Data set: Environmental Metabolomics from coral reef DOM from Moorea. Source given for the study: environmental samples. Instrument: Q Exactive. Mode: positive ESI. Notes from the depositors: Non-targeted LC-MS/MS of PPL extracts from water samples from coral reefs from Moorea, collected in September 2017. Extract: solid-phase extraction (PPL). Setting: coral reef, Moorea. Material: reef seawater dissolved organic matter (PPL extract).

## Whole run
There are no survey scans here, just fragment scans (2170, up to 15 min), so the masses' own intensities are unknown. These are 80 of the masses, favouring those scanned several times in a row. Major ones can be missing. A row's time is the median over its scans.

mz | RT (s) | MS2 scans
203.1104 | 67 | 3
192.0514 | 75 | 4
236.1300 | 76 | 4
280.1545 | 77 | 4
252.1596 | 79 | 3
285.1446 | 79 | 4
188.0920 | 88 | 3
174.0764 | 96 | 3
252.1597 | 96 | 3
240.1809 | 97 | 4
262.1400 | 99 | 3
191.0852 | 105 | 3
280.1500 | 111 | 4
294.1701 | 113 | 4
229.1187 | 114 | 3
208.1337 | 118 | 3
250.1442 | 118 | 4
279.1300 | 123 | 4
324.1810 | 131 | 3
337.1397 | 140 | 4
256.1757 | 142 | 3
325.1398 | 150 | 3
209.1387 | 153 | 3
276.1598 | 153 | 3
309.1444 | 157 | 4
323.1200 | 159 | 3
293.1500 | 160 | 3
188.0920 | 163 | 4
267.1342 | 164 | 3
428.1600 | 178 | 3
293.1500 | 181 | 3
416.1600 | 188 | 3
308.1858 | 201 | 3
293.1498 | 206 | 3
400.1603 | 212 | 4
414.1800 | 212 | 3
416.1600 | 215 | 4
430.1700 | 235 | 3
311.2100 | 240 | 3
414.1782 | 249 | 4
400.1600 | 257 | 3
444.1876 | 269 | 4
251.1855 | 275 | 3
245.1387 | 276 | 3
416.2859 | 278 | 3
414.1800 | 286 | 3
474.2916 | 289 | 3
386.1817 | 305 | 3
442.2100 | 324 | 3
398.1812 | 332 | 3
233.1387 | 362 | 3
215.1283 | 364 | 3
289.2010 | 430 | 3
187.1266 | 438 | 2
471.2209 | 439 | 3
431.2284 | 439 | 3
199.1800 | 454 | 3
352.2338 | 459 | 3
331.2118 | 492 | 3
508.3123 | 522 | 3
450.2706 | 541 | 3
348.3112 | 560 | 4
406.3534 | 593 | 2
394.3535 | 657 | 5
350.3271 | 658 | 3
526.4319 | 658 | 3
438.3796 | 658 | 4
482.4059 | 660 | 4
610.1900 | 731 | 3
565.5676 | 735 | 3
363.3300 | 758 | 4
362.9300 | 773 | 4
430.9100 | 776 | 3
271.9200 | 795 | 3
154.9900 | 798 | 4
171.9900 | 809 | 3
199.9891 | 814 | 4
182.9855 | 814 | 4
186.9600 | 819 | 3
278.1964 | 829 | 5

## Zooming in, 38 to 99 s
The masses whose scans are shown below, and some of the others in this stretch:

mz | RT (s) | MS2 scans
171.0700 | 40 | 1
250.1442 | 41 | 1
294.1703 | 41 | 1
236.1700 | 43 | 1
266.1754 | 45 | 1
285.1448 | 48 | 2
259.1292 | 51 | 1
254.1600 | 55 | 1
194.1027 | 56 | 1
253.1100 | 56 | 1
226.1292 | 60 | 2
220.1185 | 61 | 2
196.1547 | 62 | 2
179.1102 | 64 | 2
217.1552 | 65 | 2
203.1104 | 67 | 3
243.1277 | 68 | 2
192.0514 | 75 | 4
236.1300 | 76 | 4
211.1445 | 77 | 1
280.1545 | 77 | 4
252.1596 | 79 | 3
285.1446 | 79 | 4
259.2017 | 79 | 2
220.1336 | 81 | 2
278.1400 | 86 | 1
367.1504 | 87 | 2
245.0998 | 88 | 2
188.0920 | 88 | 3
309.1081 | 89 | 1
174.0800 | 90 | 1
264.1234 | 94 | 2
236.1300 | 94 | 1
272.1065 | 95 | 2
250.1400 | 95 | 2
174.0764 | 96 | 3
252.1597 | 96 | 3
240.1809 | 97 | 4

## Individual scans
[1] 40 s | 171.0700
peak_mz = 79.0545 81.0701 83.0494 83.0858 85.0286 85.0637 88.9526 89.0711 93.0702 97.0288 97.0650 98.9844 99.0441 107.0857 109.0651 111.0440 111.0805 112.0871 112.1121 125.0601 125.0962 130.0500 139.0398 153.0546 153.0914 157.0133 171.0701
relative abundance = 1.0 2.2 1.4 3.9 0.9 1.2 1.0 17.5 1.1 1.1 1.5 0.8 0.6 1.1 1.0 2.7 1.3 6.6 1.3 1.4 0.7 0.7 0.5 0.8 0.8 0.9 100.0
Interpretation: Low-mass fragments fit 112.0871 C5H10N3+, 111.0805 C7H11O+, 109.0651 C7H9O+, 107.0857 C8H11+, 97.0650 C6H9O+, 93.0702 C7H9+, 83.0858 C6H11+, 81.0701 C6H9+, 79.0545 C6H7+. Formula: undetermined. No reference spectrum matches.

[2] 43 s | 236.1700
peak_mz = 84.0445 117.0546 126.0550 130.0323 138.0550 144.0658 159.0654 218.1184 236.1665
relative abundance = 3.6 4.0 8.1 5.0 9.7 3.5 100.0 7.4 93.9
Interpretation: Formula: undetermined. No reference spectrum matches.

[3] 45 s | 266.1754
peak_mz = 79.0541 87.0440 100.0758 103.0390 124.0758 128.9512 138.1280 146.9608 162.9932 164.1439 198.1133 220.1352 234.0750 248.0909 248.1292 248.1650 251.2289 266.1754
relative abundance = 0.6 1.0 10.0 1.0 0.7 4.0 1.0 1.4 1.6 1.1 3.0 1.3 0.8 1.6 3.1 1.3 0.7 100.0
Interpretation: Tentative composition C15H24NO3+. (p = 0.86).
Peaks: 79.0541 = C6H7+; 87.0440 = C4H7O2+; 100.0758 = C5H10NO+; 103.0390 = C4H7O3+; 124.0758 = C7H10NO+; 138.1280 = C9H16N+; 164.1439 = C11H18N+; 198.1133 = C10H16NO3+; 248.1650 = C15H22NO2+; 266.1754 = precursor

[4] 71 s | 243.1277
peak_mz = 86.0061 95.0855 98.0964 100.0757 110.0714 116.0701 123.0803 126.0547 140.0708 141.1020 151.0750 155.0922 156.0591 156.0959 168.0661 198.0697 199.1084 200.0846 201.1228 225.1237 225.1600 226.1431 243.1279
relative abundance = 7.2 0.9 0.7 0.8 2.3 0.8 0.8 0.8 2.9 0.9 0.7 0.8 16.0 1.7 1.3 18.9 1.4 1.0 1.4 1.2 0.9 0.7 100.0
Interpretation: Tentative composition C10H19N4OS+. (p = 0.63).
Peaks: 86.0061 = C3H4NS+; 95.0855 = C7H11+; 100.0757 = C5H10NO+; 110.0714 = C5H8N3+; 123.0803 = C8H11O+; 141.1020 = C7H13N2O+; 155.0922 = C6H11N4O+; 156.0591 = C6H10N3S+; 198.0697 = C8H12N3OS+; 200.0846 = C8H14N3OS+; 243.1279 = precursor

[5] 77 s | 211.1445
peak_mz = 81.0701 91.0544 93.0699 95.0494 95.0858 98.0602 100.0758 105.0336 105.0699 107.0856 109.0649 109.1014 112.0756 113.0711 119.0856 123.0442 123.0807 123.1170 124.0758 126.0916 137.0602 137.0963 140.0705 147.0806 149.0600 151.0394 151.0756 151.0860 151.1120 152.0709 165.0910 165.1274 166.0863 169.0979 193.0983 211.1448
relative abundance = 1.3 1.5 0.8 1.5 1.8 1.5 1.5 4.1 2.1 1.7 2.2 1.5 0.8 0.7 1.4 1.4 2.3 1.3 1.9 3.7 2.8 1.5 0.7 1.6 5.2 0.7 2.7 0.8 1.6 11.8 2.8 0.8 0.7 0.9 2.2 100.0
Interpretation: Tentative composition C11H19N2O2+. (p = 0.57).
Peaks: 81.0701 = C6H9+; 91.0544 = C7H7+; 93.0699 = C7H9+; 95.0494 = C6H7O+; 95.0858 = C7H11+; 98.0602 = C5H8NO+; 100.0758 = C5H10NO+; 105.0336 = C7H5O+; 105.0699 = C8H9+; 107.0856 = C8H11+; 109.0649 = C7H9O+; 109.1014 = C8H13+; 112.0756 = C6H10NO+; 113.0711 = C5H9N2O+; 119.0856 = C9H11+; 123.0442 = C7H7O2+; 123.0807 = C8H11O+; 123.1170 = C9H15+; 124.0758 = C7H10NO+; 126.0916 = C7H12NO+; 137.0602 = C8H9O2+; 137.0963 = C9H13O+; 140.0705 = C7H10NO2+; 147.0806 = C10H11O+; 151.0756 = C9H11O2+; 151.0860 = C8H11N2O+; 151.1120 = C10H15O+; 152.0709 = C8H10NO2+; 165.0910 = C10H13O2+; 166.0863 = C9H12NO2+; 169.0979 = C8H13N2O2+; 211.1448 = precursor

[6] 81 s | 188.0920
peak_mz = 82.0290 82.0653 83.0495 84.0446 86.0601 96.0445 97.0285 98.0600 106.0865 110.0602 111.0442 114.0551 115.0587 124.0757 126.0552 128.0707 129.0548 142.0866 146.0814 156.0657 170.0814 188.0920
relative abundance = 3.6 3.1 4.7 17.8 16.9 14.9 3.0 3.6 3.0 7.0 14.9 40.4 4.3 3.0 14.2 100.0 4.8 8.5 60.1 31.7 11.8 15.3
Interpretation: Composition C8H14NO4+; not identified further. (p = 1.00). Class: Organooxygen compounds.
Peaks: 83.0495 = C5H7O+; 84.0446 = C4H6NO+; 86.0601 = C4H8NO+; 96.0445 = C5H6NO+; 110.0602 = C6H8NO+; 111.0442 = C6H7O2+; 114.0551 = C5H8NO2+; 126.0552 = C6H8NO2+; 128.0707 = C6H10NO2+; 129.0548 = C6H9O3+; 142.0866 = C7H12NO2+; 146.0814 = C6H12NO3+; 156.0657 = C7H10NO3+; 170.0814 = C8H12NO3+; 188.0920 = precursor

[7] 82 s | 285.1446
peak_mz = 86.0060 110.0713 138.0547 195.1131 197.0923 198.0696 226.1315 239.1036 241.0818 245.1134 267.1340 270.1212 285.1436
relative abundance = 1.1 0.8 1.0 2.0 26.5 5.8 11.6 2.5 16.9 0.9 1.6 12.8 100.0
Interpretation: [M+H]+ of Palythene (C13H20N2O5); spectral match. CC=CNC1=C(OC)C(=NCC(=O)O)CC(O)(CO)C1 The spectrum does not separate it from CCC=NC1=C(OC)C(=NCC(=O)O)CC(O)(CO)C1.
Peaks: 138.0547 = C7H8NO2+; 195.1131 = C10H15N2O2+; 197.0923 = C9H13N2O3+; 226.1315 = C11H18N2O3+•; 239.1036 = C11H15N2O4+; 241.0818 = C10H13N2O5+; 267.1340 = C13H19N2O4+; 270.1212 = C12H18N2O5+•; 285.1436 = precursor

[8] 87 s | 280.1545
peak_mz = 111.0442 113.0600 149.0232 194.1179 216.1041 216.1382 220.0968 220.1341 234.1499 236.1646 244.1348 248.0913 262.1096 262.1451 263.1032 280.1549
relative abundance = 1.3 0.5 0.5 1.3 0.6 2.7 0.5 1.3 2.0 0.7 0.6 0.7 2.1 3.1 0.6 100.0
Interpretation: Composition C15H22NO4+; not identified further. (p = 0.99).
Peaks: 111.0442 = C6H7O2+; 113.0600 = C6H9O2+; 149.0232 = C8H5O3+; 194.1179 = C11H16NO2+; 216.1382 = C14H18NO+; 220.0968 = C12H14NO3+; 220.1341 = C13H18NO2+; 234.1499 = C14H20NO2+; 236.1646 = C14H22NO2+; 262.1451 = C15H20NO3+; 280.1549 = precursor

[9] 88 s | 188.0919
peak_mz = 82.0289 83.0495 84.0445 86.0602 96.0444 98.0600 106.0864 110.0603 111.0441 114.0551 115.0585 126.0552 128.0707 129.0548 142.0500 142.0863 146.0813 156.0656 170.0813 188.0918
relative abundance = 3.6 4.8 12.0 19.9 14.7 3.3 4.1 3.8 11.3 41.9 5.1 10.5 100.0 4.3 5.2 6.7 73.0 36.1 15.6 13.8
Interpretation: Composition C8H14NO4+; not identified further. (p = 1.00).
Peaks: 83.0495 = C5H7O+; 84.0445 = C4H6NO+; 86.0602 = C4H8NO+; 96.0444 = C5H6NO+; 106.0864 = C4H12NO2+; 111.0441 = C6H7O2+; 114.0551 = C5H8NO2+; 126.0552 = C6H8NO2+; 128.0707 = C6H10NO2+; 129.0548 = C6H9O3+; 142.0500 = C6H8NO3+; 142.0863 = C7H12NO2+; 146.0813 = C6H12NO3+; 156.0656 = C7H10NO3+; 170.0813 = C8H12NO3+; 188.0918 = precursor

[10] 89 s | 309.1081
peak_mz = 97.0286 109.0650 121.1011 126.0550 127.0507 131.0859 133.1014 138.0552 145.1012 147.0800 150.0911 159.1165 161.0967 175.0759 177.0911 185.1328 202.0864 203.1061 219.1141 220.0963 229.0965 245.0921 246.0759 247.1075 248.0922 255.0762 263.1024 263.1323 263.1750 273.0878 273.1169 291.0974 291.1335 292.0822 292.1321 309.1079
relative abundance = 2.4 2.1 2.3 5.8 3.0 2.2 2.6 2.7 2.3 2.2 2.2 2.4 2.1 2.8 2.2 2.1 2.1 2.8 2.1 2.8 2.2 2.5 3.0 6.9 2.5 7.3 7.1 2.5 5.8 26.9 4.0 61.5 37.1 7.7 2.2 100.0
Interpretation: Ion C14H17N2O6+, likely [M+H]+ of C14H16N2O6; structure open. (p = 0.84).
Peaks: 126.0550 = C6H8NO2+; 127.0507 = C5H7N2O2+; 133.1014 = C10H13+; 138.0552 = C7H8NO2+; 175.0759 = C11H11O2+; 203.1061 = C13H15O2+; 220.0963 = C12H14NO3+; 245.0921 = C13H13N2O3+; 246.0759 = C13H12NO4+; 247.1075 = C13H15N2O3+; 255.0762 = C14H11N2O3+; 263.1024 = C13H15N2O4+; 273.0878 = C14H13N2O4+; 291.0974 = C14H15N2O5+; 292.0822 = C14H14NO6+; 309.1079 = precursor

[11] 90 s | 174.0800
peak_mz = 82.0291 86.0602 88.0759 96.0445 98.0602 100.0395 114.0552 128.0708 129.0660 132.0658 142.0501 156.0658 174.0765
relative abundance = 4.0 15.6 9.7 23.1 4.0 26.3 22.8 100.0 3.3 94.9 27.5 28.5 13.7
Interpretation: Formula: undetermined. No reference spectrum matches.

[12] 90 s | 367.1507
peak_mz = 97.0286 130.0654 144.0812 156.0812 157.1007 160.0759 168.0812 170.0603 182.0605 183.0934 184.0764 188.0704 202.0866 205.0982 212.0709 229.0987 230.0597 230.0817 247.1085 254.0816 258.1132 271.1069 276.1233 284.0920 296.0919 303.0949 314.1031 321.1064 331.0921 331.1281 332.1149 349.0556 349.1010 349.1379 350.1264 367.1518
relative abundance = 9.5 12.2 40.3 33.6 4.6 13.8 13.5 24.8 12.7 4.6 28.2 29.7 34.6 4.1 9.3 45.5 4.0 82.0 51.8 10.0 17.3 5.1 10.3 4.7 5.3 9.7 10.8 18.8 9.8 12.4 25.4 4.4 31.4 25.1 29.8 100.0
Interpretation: Low-mass fragments fit 156.0812 C11H10N+, 144.0812 C10H10N+, 130.0654 C9H8N+, 97.0286 C5H5O2+. Formula: undetermined. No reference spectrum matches.

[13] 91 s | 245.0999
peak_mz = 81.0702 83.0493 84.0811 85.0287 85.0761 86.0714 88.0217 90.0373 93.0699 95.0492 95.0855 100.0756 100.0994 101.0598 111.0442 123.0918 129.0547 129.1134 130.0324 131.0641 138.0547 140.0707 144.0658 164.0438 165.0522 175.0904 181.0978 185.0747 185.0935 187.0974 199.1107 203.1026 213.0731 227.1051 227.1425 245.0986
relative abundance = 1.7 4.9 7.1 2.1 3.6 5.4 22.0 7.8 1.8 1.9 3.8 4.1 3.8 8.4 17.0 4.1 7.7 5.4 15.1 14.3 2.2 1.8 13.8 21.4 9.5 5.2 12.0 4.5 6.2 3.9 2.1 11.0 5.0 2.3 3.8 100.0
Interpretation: Neutral losses: CH4O to 213.0731. Low-mass fragments fit 140.0707 C7H10NO2+, 138.0547 C7H8NO2+, 123.0918 C7H11N2+, 101.0598 C5H9O2+, 100.0756 C5H10NO+, 95.0855 C7H11+, 95.0492 C6H7O+, 93.0699 C7H9+, 86.0714 C3H8N3+, 85.0761 C4H9N2+, 84.0811 C5H10N+, 83.0493 C5H7O+, 81.0702 C6H9+. Often a marker: 84.0811 (lysine or pipecolate immonium); isomers are possible. Formula: undetermined. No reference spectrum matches.

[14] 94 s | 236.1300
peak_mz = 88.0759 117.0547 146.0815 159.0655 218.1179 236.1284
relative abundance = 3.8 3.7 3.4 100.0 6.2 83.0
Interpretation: Tentative composition C13H18NO3+.

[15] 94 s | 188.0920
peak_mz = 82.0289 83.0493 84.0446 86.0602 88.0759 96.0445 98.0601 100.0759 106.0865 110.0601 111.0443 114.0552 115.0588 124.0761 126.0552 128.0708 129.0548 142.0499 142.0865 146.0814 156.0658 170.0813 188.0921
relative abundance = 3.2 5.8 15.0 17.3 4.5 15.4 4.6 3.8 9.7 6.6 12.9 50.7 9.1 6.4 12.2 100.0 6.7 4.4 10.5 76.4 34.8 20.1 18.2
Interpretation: Composition C8H14NO4+; not identified further. (p = 1.00).
Peaks: 83.0493 = C5H7O+; 84.0446 = C4H6NO+; 86.0602 = C4H8NO+; 88.0759 = C4H10NO+; 96.0445 = C5H6NO+; 98.0601 = C5H8NO+; 106.0865 = C4H12NO2+; 110.0601 = C6H8NO+; 111.0443 = C6H7O2+; 114.0552 = C5H8NO2+; 124.0761 = C7H10NO+; 126.0552 = C6H8NO2+; 128.0708 = C6H10NO2+; 129.0548 = C6H9O3+; 142.0499 = C6H8NO3+; 142.0865 = C7H12NO2+; 146.0814 = C6H12NO3+; 156.0658 = C7H10NO3+; 170.0813 = C8H12NO3+; 188.0921 = precursor

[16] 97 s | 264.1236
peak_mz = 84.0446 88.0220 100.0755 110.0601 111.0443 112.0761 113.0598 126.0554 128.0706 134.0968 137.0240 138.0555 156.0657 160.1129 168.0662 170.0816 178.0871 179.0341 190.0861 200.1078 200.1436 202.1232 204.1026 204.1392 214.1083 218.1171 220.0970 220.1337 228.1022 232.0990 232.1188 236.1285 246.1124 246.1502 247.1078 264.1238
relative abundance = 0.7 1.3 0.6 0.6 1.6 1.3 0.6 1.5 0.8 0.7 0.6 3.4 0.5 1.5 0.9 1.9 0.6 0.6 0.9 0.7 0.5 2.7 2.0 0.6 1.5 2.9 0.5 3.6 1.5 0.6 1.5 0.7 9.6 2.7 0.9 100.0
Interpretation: Composition C14H18NO4+; not identified further. (p = 1.00).
Peaks: 84.0446 = C4H6NO+; 100.0755 = C5H10NO+; 110.0601 = C6H8NO+; 111.0443 = C6H7O2+; 112.0761 = C6H10NO+; 113.0598 = C6H9O2+; 126.0554 = C6H8NO2+; 128.0706 = C6H10NO2+; 134.0968 = C9H12N+; 137.0240 = C7H5O3+; 138.0555 = C7H8NO2+; 156.0657 = C7H10NO3+; 160.1129 = C11H14N+; 168.0662 = C8H10NO3+; 170.0816 = C8H12NO3+; 178.0871 = C10H12NO2+; 179.0341 = C9H7O4+; 190.0861 = C11H12NO2+; 200.1078 = C13H14NO+; 202.1232 = C13H16NO+; 204.1026 = C12H14NO2+; 214.1083 = C10H16NO4+; 218.1171 = C13H16NO2+; 220.0970 = C12H14NO3+; 220.1337 = C13H18NO2+; 228.1022 = C14H14NO2+; 236.1285 = C13H18NO3+; 246.1124 = C14H16NO3+; 264.1238 = precursor

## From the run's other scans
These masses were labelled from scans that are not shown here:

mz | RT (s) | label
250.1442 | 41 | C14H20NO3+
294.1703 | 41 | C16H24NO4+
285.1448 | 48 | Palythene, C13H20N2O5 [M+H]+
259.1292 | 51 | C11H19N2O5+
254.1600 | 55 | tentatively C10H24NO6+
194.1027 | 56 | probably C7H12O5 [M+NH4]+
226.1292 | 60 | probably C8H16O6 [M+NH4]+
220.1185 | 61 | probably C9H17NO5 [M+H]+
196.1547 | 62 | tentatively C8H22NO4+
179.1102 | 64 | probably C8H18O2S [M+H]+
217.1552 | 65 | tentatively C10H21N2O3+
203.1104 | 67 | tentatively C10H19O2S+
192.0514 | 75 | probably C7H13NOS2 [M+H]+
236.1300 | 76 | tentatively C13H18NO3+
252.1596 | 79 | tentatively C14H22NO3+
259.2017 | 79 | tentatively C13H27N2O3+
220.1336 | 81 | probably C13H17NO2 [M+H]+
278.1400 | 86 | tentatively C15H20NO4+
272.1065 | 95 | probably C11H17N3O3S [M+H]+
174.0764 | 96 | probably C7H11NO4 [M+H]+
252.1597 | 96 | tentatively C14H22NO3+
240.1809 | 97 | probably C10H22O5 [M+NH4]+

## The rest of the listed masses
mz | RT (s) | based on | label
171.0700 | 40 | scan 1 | not assigned
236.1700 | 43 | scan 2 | not assigned
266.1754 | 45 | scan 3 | tentatively C15H24NO3+
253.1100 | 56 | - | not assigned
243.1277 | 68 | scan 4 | tentatively C10H19N4OS+
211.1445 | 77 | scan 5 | tentatively C11H19N2O2+
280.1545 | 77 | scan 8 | C15H22NO4+
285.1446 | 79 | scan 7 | putatively Palythene or an isomer, C13H20N2O5 [M+H]+
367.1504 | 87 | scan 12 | not assigned
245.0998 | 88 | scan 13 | not assigned
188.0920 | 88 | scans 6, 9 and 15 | C8H14NO4+
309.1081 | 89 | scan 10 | probably C14H16N2O6 [M+H]+
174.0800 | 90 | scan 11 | not assigned
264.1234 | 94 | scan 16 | C14H18NO4+
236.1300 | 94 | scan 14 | tentatively C13H18NO3+
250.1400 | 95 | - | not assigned